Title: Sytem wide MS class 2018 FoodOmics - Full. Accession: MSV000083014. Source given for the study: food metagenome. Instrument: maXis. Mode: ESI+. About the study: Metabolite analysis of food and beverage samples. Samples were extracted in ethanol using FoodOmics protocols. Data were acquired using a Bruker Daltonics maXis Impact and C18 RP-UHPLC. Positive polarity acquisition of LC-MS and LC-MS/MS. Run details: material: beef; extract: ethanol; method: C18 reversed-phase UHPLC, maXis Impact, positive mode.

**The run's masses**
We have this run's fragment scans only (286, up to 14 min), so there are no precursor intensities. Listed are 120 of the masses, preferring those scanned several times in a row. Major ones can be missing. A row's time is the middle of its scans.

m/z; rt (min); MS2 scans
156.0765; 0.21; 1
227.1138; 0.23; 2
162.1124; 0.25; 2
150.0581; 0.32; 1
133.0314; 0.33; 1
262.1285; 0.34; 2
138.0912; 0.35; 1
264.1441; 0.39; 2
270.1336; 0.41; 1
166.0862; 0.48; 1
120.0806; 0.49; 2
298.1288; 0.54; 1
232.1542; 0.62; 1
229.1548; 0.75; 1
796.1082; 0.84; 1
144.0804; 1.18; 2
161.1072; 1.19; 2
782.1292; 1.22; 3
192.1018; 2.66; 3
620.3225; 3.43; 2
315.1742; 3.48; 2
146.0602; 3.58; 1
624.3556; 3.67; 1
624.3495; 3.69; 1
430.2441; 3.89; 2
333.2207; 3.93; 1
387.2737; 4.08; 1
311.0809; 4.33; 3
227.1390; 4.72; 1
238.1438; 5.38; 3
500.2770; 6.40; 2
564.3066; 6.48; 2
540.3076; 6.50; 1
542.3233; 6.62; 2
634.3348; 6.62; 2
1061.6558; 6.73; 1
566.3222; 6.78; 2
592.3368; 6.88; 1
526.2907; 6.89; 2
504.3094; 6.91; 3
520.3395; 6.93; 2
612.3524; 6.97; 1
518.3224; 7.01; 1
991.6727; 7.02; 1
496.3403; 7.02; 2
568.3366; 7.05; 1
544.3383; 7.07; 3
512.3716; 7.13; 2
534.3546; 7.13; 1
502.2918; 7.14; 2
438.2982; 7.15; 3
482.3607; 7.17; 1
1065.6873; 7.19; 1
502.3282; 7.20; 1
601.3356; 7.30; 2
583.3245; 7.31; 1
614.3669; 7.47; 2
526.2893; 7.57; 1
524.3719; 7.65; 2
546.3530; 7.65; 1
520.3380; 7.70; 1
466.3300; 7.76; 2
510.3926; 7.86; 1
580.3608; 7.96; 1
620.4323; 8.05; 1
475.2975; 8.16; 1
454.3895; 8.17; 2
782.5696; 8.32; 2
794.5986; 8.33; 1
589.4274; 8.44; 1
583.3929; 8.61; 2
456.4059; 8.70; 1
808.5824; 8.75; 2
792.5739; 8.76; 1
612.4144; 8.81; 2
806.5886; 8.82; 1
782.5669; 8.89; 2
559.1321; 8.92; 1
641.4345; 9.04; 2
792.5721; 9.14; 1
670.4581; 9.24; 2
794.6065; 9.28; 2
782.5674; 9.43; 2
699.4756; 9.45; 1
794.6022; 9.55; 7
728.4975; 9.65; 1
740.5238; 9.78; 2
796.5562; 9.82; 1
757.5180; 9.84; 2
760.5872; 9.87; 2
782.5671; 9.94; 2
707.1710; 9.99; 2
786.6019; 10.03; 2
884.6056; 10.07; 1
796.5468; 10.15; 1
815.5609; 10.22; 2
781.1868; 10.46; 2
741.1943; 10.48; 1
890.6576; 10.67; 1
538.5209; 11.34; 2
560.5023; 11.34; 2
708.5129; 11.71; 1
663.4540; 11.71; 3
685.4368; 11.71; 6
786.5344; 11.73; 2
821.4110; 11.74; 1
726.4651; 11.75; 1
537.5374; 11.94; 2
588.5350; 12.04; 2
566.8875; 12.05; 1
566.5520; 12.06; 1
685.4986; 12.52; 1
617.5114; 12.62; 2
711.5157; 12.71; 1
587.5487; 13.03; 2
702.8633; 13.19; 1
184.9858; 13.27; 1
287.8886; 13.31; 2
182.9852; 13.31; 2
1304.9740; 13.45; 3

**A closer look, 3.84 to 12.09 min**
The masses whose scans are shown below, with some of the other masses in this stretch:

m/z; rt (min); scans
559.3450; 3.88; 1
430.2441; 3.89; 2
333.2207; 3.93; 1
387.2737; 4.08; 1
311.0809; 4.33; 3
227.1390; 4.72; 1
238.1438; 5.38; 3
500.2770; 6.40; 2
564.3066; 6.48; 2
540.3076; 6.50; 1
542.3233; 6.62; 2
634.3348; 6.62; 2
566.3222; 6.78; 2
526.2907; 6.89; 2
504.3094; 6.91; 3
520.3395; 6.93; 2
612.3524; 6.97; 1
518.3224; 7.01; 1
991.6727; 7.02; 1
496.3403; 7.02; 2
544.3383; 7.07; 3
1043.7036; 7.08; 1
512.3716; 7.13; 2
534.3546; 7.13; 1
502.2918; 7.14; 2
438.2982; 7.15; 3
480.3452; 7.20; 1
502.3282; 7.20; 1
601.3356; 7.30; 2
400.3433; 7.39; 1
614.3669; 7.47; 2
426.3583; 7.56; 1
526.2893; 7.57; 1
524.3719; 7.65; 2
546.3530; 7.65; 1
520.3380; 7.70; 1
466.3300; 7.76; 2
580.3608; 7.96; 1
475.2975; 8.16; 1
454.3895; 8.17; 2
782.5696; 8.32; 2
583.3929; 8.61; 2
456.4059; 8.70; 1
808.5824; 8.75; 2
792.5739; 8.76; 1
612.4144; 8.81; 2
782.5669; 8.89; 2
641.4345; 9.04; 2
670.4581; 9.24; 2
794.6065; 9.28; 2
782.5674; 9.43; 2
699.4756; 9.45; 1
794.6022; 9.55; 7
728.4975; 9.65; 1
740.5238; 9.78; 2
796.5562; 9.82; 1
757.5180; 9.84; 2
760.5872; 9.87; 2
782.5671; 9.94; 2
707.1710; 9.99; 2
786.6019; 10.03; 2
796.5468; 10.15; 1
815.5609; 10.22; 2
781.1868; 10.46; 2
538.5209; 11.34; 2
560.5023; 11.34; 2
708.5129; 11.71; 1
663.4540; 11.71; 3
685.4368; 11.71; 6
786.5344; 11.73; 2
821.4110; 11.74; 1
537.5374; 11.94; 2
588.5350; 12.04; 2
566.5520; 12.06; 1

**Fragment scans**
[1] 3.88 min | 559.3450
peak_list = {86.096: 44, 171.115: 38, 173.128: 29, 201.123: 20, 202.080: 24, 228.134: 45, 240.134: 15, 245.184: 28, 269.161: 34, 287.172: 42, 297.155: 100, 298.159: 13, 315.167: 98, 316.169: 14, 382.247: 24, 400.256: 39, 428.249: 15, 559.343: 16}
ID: Fragment formulas: 315.167 C13H23N4O5+, 228.134 C10H18N3O3+. Likely formula C25H46N6O8 ([M+H]+, ion C25H47N6O8+). Likely class: Carboxylic acids and derivatives.

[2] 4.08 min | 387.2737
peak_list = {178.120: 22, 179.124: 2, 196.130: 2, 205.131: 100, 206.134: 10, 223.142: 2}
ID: Fragment formulas: 205.131 C10H18N2NaO+, 178.120 C9H17NNaO+. Composition C20H36N4NaO2+; not identified further.

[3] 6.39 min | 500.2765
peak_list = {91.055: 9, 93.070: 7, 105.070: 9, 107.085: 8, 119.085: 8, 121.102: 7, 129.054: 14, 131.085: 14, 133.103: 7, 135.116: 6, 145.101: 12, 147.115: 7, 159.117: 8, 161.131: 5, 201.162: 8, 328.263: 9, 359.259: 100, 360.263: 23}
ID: Peaks explained: 359.259 C23H35O3+, 131.085 C10H11+, 129.054 C6H9O3+. Lipid: LPE 20:5 (C25H42NO7P, [M+H]+).

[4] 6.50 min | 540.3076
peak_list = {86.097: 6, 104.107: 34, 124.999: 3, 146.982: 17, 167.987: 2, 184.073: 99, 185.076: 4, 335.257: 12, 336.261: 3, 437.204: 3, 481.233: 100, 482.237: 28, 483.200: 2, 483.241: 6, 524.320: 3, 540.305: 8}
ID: Assigned product ions: 481.233 C23H39NaO7P+, 146.982 C2H5NaO4P+, 104.107 C5H14NO+, 86.097 C5H12N+. Composition C26H48NNaO7P+; not identified further. Likely class: Glycerophospholipids.

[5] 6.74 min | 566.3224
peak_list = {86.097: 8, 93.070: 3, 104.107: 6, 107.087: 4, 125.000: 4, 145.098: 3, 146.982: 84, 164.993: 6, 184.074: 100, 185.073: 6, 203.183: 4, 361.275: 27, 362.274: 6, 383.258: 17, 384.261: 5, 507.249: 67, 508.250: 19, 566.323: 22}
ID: Fragment formulas: 507.249 C25H41NaO7P+, 146.982 C2H5NaO4P+. Composition C28H50NNaO7P+; not identified further. Likely class: Glycerophospholipids.

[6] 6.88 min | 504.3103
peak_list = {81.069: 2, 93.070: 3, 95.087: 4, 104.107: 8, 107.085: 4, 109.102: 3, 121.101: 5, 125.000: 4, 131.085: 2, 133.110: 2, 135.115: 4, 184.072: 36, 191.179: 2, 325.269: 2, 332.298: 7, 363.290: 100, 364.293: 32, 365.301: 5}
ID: Assigned product ions: 363.290 C23H39O3+, 125.000 C2H6O4P+, 121.101 C9H13+, 104.107 C5H14NO+. Composition C25H47NO7P+; not identified further. Likely class: Glycerophospholipids.

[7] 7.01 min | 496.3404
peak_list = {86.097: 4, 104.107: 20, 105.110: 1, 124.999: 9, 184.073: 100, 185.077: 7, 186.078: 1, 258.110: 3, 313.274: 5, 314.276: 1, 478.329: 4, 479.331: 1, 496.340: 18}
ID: [M+H]+ of LPC 16:0, C24H50NO7P (rule-based lipid annotation). The spectrum gives chain length, not branching or attachment site.

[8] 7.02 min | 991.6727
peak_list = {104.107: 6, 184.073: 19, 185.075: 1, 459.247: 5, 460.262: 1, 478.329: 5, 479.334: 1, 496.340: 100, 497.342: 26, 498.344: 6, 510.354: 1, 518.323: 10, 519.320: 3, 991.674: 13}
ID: Comes out with scan 7, and the two masses fit one molecule, C24H50NO7P, as [M+H]+ there and [2M+H]+ here. That would make the ion C48H101N2O14P2+.

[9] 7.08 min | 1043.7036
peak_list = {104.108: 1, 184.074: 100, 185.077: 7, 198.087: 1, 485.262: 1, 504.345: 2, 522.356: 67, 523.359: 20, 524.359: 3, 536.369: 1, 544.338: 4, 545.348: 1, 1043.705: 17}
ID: Composition C52H105N2O14P2+; not identified further. Likely class: Glycerophospholipids.

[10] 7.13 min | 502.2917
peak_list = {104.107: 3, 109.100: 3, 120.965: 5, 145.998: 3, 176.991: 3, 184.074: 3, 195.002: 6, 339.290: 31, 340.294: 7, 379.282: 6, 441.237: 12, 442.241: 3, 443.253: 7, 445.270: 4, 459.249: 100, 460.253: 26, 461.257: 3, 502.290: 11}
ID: Peaks explained: 459.249 C21H41NaO7P+, 441.237 C21H39NaO6P+, 379.282 C21H40NaO4+, 339.290 C21H39O3+, 195.002 C3H9NaO6P+, 145.998 C2H6NNaO3P+. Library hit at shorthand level: LPE 18:1 | C23H46NO7P | [M+Na]+. Class: lysophosphatidylethanolamine.

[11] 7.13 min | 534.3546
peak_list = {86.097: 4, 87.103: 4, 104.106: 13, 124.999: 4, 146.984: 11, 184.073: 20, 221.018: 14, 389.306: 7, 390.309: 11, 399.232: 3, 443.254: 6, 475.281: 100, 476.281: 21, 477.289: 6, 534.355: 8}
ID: Losses from the precursor: C3H9N to 475.281. Fragments: 475.281 C22H45NaO7P+, 221.018 C5H11NaO6P+, 104.106 C5H14NO+. [M+Na]+ of C25H54NO7P; a weak lead is 1-O-(2-methoxyhexadecyl)-glycerol-3-phosphocholine, CCCCCCCCCCCCCCC(COCC(O)COP(=O)([O-])OCC[N+](C)(C)C)OC or something close to it. Likely class: Glycerophospholipids.

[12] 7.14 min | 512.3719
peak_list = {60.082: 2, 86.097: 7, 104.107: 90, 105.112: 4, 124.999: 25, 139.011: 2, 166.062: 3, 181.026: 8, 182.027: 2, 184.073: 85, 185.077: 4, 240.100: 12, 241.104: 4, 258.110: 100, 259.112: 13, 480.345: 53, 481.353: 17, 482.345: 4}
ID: Elutes with scan 11, and together they fit one molecule, C25H54NO7P, as [M+Na]+ there and [M+H]+ here. That would make the ion C25H55NO7P+.
Candidates for C25H54NO7P [M+H]+, with the chance of each: 1-O-(2-methoxyhexadecyl)-glycerol-3-phosphocholine, CCCCCCCCCCCCCCC(COCC(O)COP(=O)([O-])OCC[N+](C)(C)C)OC 23%; CCCCCCCCCCCCCCCC(OC)OCC(O)COP(=O)([O-])OCC[N+](C)(C)C (in silico) 13%; something else 64%

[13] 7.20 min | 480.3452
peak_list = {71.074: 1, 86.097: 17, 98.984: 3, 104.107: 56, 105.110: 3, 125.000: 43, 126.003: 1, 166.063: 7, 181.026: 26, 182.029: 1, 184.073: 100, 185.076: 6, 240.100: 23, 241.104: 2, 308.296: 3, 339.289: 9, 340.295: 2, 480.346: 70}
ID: Fragment formulas: 125.000 C2H6O4P+, 104.107 C5H14NO+. Composition C24H51NO6P+; not identified further. Likely class: Glycerophospholipids.

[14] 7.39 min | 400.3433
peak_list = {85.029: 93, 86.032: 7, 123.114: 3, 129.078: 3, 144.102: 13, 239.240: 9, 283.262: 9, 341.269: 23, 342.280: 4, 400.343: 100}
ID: CAR 16:0, C23H45NO4, [M+H]+; acylcarnitine by its class-specific fragments.

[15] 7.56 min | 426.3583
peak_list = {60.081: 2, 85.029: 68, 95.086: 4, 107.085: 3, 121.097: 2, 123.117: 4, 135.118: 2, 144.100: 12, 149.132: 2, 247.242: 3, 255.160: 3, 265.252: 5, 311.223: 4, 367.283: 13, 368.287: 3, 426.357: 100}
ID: Fragments: 367.283 C22H39O4+, 85.029 C4H5O2+. [M+H]+ of CAR 18:1, C25H47NO4; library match, given at the level the spectrum supports.

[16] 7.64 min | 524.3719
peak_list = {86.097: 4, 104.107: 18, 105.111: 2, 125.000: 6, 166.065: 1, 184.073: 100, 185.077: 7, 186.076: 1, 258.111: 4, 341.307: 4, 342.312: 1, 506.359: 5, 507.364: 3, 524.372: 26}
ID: Fragments: 506.359 C26H53NO6P+, 125.000 C2H6O4P+, 104.107 C5H14NO+, 86.097 C5H12N+. Lipid: LPC 18:0 (C26H54NO7P, [M+H]+). The spectrum gives chain length, not branching or attachment site.

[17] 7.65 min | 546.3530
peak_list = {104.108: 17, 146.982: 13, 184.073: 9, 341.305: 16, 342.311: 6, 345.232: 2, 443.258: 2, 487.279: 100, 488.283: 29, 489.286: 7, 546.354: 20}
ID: Appears at about the same time as scan 16, and the two masses fit one molecule, C26H54NO7P, as [M+H]+ there and [M+Na]+ here. Assigned ions: 487.279 C23H45NaO7P+, 104.108 C5H14NO+. C26H54NO7P, [M+Na]+: LPC 18:0 or an isomer (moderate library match).

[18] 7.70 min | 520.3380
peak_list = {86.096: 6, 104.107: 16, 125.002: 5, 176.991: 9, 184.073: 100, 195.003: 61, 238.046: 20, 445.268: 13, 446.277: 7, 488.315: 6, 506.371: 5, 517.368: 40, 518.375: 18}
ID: Lipid: LPC 18:2 (C26H50NO7P, [M+H]+).

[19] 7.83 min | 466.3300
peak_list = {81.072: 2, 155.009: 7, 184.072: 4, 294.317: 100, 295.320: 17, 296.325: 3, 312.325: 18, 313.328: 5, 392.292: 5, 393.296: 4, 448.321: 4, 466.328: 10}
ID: Fragment formulas: 392.292 C20H43NO4P+, 312.325 C20H42NO+, 294.317 C20H40N+. Likely formula C23H48NO6P ([M+H]+, ion C23H49NO6P+). Likely class: Glycerophospholipids.
Candidates for C23H48NO6P [M+H]+, with the chance of each: CCCCCCCCC=CCCCCCCCCNCCOP(=O)(O)OCC(O)CO (in silico) 9%; something else 91%

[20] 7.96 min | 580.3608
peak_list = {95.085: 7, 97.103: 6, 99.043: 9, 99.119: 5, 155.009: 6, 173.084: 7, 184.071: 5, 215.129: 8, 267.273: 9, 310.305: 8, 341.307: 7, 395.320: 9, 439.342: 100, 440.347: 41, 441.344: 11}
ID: Assigned product ions: 439.342 C26H47O5+, 215.129 C11H19O4+. Composition C28H55NO9P+; not identified further.

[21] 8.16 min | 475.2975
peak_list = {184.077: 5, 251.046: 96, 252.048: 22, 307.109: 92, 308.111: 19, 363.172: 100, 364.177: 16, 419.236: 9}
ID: Assigned product ions: 419.236 C24H36O4P+, 363.172 C20H28O4P+, 307.109 C16H20O4P+, 251.046 C12H12O4P+. Likely formula C28H43O4P ([M+H]+, ion C28H44O4P+). Likely class: Organic phosphoric acids and derivatives.

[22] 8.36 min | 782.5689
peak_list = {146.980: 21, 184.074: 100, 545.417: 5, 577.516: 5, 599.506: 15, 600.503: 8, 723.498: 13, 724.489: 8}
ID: Composition C42H82NNaO8P+; not identified further.

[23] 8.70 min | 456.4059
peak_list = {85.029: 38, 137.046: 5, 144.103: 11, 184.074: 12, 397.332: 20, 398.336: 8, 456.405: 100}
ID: Fragment formulas: 397.332 C24H45O4+, 144.103 C7H14NO2+, 85.029 C4H5O2+. acylcarnitine; CAR 20:0; C27H53NO4; [M+H]+.

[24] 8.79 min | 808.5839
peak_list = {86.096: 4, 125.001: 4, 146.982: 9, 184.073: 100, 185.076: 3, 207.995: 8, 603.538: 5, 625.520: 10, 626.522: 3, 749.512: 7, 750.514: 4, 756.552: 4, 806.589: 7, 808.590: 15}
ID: Composition C44H84NNaO8P+; not identified further. Likely class: Glycerophospholipids. Another ion of the same compound would help confirm this.

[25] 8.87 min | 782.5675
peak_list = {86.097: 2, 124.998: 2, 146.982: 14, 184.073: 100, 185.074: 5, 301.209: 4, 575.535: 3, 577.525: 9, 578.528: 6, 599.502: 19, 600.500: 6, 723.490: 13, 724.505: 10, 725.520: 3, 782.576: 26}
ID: Fragments: 723.490 C39H73NaO8P+, 146.982 C2H5NaO4P+. Composition C42H82NNaO8P+; not identified further. Likely class: Glycerophospholipids.

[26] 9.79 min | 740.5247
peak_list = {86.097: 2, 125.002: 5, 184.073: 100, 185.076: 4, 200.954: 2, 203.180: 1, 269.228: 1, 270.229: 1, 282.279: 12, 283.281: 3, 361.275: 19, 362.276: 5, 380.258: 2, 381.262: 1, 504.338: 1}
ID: Fragments: 361.275 C23H37O3+, 282.279 C18H36NO+. Composition C41H75NO8P+; not identified further. Likely class: Glycerophospholipids.

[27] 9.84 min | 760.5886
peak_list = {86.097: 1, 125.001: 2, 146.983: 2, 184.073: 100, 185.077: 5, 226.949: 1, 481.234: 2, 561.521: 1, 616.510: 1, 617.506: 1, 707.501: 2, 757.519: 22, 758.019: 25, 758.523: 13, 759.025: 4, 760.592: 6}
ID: [M+H]+ of PC 34:1, C42H82NO8P.

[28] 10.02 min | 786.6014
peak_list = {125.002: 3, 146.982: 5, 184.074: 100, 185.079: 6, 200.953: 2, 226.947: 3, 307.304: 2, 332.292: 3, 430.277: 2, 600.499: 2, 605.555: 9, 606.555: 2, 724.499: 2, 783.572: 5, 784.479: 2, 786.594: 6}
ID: Composition C44H85NO8P+; not identified further. Likely class: Glycerophospholipids.

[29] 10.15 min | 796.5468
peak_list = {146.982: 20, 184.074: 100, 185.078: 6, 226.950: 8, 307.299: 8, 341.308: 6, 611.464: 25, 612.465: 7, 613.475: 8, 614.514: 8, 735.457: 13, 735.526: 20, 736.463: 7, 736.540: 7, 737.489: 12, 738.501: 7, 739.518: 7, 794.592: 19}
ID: Fragment formulas: 614.514 C39H68NO4+, 613.475 C39H66O3P+, 307.299 C21H39O+. Likely formula C44H78NO9P ([M+H]+, ion C44H79NO9P+). Likely class: Glycerophospholipids.

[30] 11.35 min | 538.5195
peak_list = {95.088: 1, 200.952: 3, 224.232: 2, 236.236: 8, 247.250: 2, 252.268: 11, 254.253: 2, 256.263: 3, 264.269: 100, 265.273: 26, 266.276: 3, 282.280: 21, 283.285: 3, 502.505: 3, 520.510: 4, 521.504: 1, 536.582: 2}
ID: Fragments: 282.280 C18H36NO+, 264.269 C18H34N+. The fragments point to ceramide: Cer 18:1;O2/16:0, C34H67NO3, [M+H]+. Double-bond positions are not determined.

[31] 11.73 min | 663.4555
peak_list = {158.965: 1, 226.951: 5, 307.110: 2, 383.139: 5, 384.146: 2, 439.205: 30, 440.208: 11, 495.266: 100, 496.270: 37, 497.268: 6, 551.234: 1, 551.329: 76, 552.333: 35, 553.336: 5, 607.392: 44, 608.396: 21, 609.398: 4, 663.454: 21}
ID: Assigned ions: 551.329 C34H48O4P+, 495.266 C30H40O4P+. Level 2: Tris(2,4-di-tert-butylphenyl)phosphate | C42H63O4P | [M+H]+ | CC(C)(C)c1cc(C(C)(C)C)ccc1OP(=O)(Oc1ccc(C(C)(C)C)cc1C(C)(C)C)Oc1ccc(C(C)(C)C)cc1C(C)(C)C. (Organic acids and derivatives / Organic phosphoric acids and derivatives)

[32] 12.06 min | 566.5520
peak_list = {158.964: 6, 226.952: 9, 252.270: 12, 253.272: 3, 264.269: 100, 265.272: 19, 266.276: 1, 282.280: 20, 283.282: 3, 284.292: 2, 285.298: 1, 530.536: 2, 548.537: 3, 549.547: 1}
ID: Fragment formulas: 282.280 C18H36NO+, 264.269 C18H34N+. [M+H]+ of Cer 18:1;O2/18:0, C36H71NO3 (rule-based lipid annotation).

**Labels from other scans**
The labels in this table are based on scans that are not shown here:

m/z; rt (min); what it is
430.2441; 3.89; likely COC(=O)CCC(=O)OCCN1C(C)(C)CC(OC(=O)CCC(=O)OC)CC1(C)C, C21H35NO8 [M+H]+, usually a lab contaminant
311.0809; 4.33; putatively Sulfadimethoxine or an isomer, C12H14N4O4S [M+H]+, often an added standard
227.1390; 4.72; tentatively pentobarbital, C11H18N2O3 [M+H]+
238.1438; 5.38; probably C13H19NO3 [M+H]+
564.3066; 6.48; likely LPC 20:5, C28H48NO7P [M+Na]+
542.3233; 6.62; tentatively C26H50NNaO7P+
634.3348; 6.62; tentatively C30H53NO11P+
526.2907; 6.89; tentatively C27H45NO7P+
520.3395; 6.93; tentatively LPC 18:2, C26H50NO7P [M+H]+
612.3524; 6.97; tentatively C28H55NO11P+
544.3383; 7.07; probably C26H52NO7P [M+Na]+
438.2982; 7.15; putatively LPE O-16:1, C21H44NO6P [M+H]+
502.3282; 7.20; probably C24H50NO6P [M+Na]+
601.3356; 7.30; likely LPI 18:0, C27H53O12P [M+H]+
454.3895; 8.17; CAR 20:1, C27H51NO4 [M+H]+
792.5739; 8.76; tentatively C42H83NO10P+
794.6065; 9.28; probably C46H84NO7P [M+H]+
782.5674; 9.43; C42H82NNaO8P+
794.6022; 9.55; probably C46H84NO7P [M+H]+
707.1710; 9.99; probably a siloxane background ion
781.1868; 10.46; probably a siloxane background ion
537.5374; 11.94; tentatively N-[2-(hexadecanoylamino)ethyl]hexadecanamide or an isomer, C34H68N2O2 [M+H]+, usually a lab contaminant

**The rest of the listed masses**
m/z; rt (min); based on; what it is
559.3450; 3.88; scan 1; probably C25H46N6O8 [M+H]+
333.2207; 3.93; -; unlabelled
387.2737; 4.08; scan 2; C20H36N4NaO2+
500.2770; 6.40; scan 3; LPE 20:5, C25H42NO7P [M+H]+
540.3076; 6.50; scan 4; C26H48NNaO7P+
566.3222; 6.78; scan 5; C28H50NNaO7P+
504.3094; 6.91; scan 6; C25H47NO7P+
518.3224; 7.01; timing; probably [M+Na]+ of the molecule that gives 496.3403 (LPC 16:0)
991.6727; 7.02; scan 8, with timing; probably [2M+H]+ of the molecule that gives 496.3403 (LPC 16:0)
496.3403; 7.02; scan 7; LPC 16:0, C24H50NO7P [M+H]+
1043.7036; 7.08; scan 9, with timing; probably [2M+H]+ of the molecule that gives 544.3383 (C26H52NO7P)
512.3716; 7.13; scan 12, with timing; probably [M+H]+ of the molecule that gives 534.3546 (C25H54NO7P)
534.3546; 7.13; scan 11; tentatively 1-O-(2-methoxyhexadecyl)-glycerol-3-phosphocholine or an isomer, C25H54NO7P [M+Na]+
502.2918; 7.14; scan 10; putatively LPE 18:1, C23H46NO7P [M+Na]+
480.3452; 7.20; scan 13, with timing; probably [M+H]+ of the molecule that gives 502.3282 (C24H50NO6P)
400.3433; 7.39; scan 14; CAR 16:0, C23H45NO4 [M+H]+
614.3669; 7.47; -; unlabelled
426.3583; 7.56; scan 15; putatively CAR 18:1, C25H47NO4 [M+H]+
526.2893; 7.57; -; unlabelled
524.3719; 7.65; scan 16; LPC 18:0, C26H54NO7P [M+H]+
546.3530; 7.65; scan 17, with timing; probably [M+Na]+ of the molecule that gives 524.3719 (LPC 18:0)
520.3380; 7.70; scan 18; LPC 18:2, C26H50NO7P [M+H]+
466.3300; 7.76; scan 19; probably C23H48NO6P [M+H]+
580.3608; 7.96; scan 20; C28H55NO9P+
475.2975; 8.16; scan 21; probably C28H43O4P [M+H]+
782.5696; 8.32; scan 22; C42H82NNaO8P+
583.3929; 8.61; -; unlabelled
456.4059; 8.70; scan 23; CAR 20:0, C27H53NO4 [M+H]+
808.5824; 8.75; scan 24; probably C44H84NNaO8P+
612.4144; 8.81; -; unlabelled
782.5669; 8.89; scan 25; C42H82NNaO8P+
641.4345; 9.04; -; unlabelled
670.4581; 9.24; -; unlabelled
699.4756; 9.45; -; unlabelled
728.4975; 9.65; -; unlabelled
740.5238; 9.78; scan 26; C41H75NO8P+
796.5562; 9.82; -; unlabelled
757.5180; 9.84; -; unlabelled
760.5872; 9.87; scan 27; PC 34:1, C42H82NO8P [M+H]+
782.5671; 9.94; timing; probably [M+Na]+ of the molecule that gives 760.5872 (PC 34:1)
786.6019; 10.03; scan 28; C44H85NO8P+
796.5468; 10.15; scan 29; probably C44H78NO9P [M+H]+
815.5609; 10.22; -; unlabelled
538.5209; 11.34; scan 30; Cer 18:1;O2/16:0, C34H67NO3 [M+H]+
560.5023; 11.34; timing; probably [M+Na]+ of the molecule that gives 538.5209 (Cer 18:1;O2/16:0)
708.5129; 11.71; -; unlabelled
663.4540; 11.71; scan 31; putatively Tris(2,4-di-tert-butylphenyl)phosphate, C42H63O4P [M+H]+, usually a lab contaminant
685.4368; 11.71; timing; probably [M+Na]+ of the molecule that gives 663.4540 (putatively Tris(2,4-di-tert-butylphenyl)phosphate), usually a lab contaminant
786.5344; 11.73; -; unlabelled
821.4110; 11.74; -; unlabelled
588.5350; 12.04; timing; probably [M+Na]+ of the molecule that gives 566.5520 (Cer 18:1;O2/18:0)
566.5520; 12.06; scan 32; Cer 18:1;O2/18:0, C36H71NO3 [M+H]+

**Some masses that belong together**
- At 7.02 min, 3 masses probably come from one molecule, LPC 16:0 (C24H50NO7P): 496.3403 [M+H]+, 518.3224 [M+Na]+ and 991.6727 [2M+H]+.
- At 7.07 min, 2 masses probably come from one molecule, C26H52NO7P: 544.3383 [M+Na]+ and 1043.7036 [2M+H]+.
- At 7.13 min, 2 masses probably come from one molecule, tentatively 1-O-(2-methoxyhexadecyl)-glycerol-3-phosphocholine or an isomer (C25H54NO7P): 534.3546 [M+Na]+ and 512.3716 [M+H]+.
- At 7.20 min, 2 masses probably come from one molecule, C24H50NO6P: 502.3282 [M+Na]+ and 480.3452 [M+H]+.
- At 7.65 min, 2 masses probably come from one molecule, LPC 18:0 (C26H54NO7P): 524.3719 [M+H]+ and 546.3530 [M+Na]+.
- At 9.87 min, 2 masses probably come from one molecule, PC 34:1 (C42H82NO8P): 760.5872 [M+H]+ and 782.5671 [M+Na]+.
- At 11.34 min, 2 masses probably come from one molecule, Cer 18:1;O2/16:0 (C34H67NO3): 538.5209 [M+H]+ and 560.5023 [M+Na]+.
- At 11.71 min, 2 masses probably come from one molecule, putatively Tris(2,4-di-tert-butylphenyl)phosphate (C42H63O4P), usually a lab contaminant: 663.4540 [M+H]+ and 685.4368 [M+Na]+.
- At 12.06 min, 2 masses probably come from one molecule, Cer 18:1;O2/18:0 (C36H71NO3): 566.5520 [M+H]+ and 588.5350 [M+Na]+.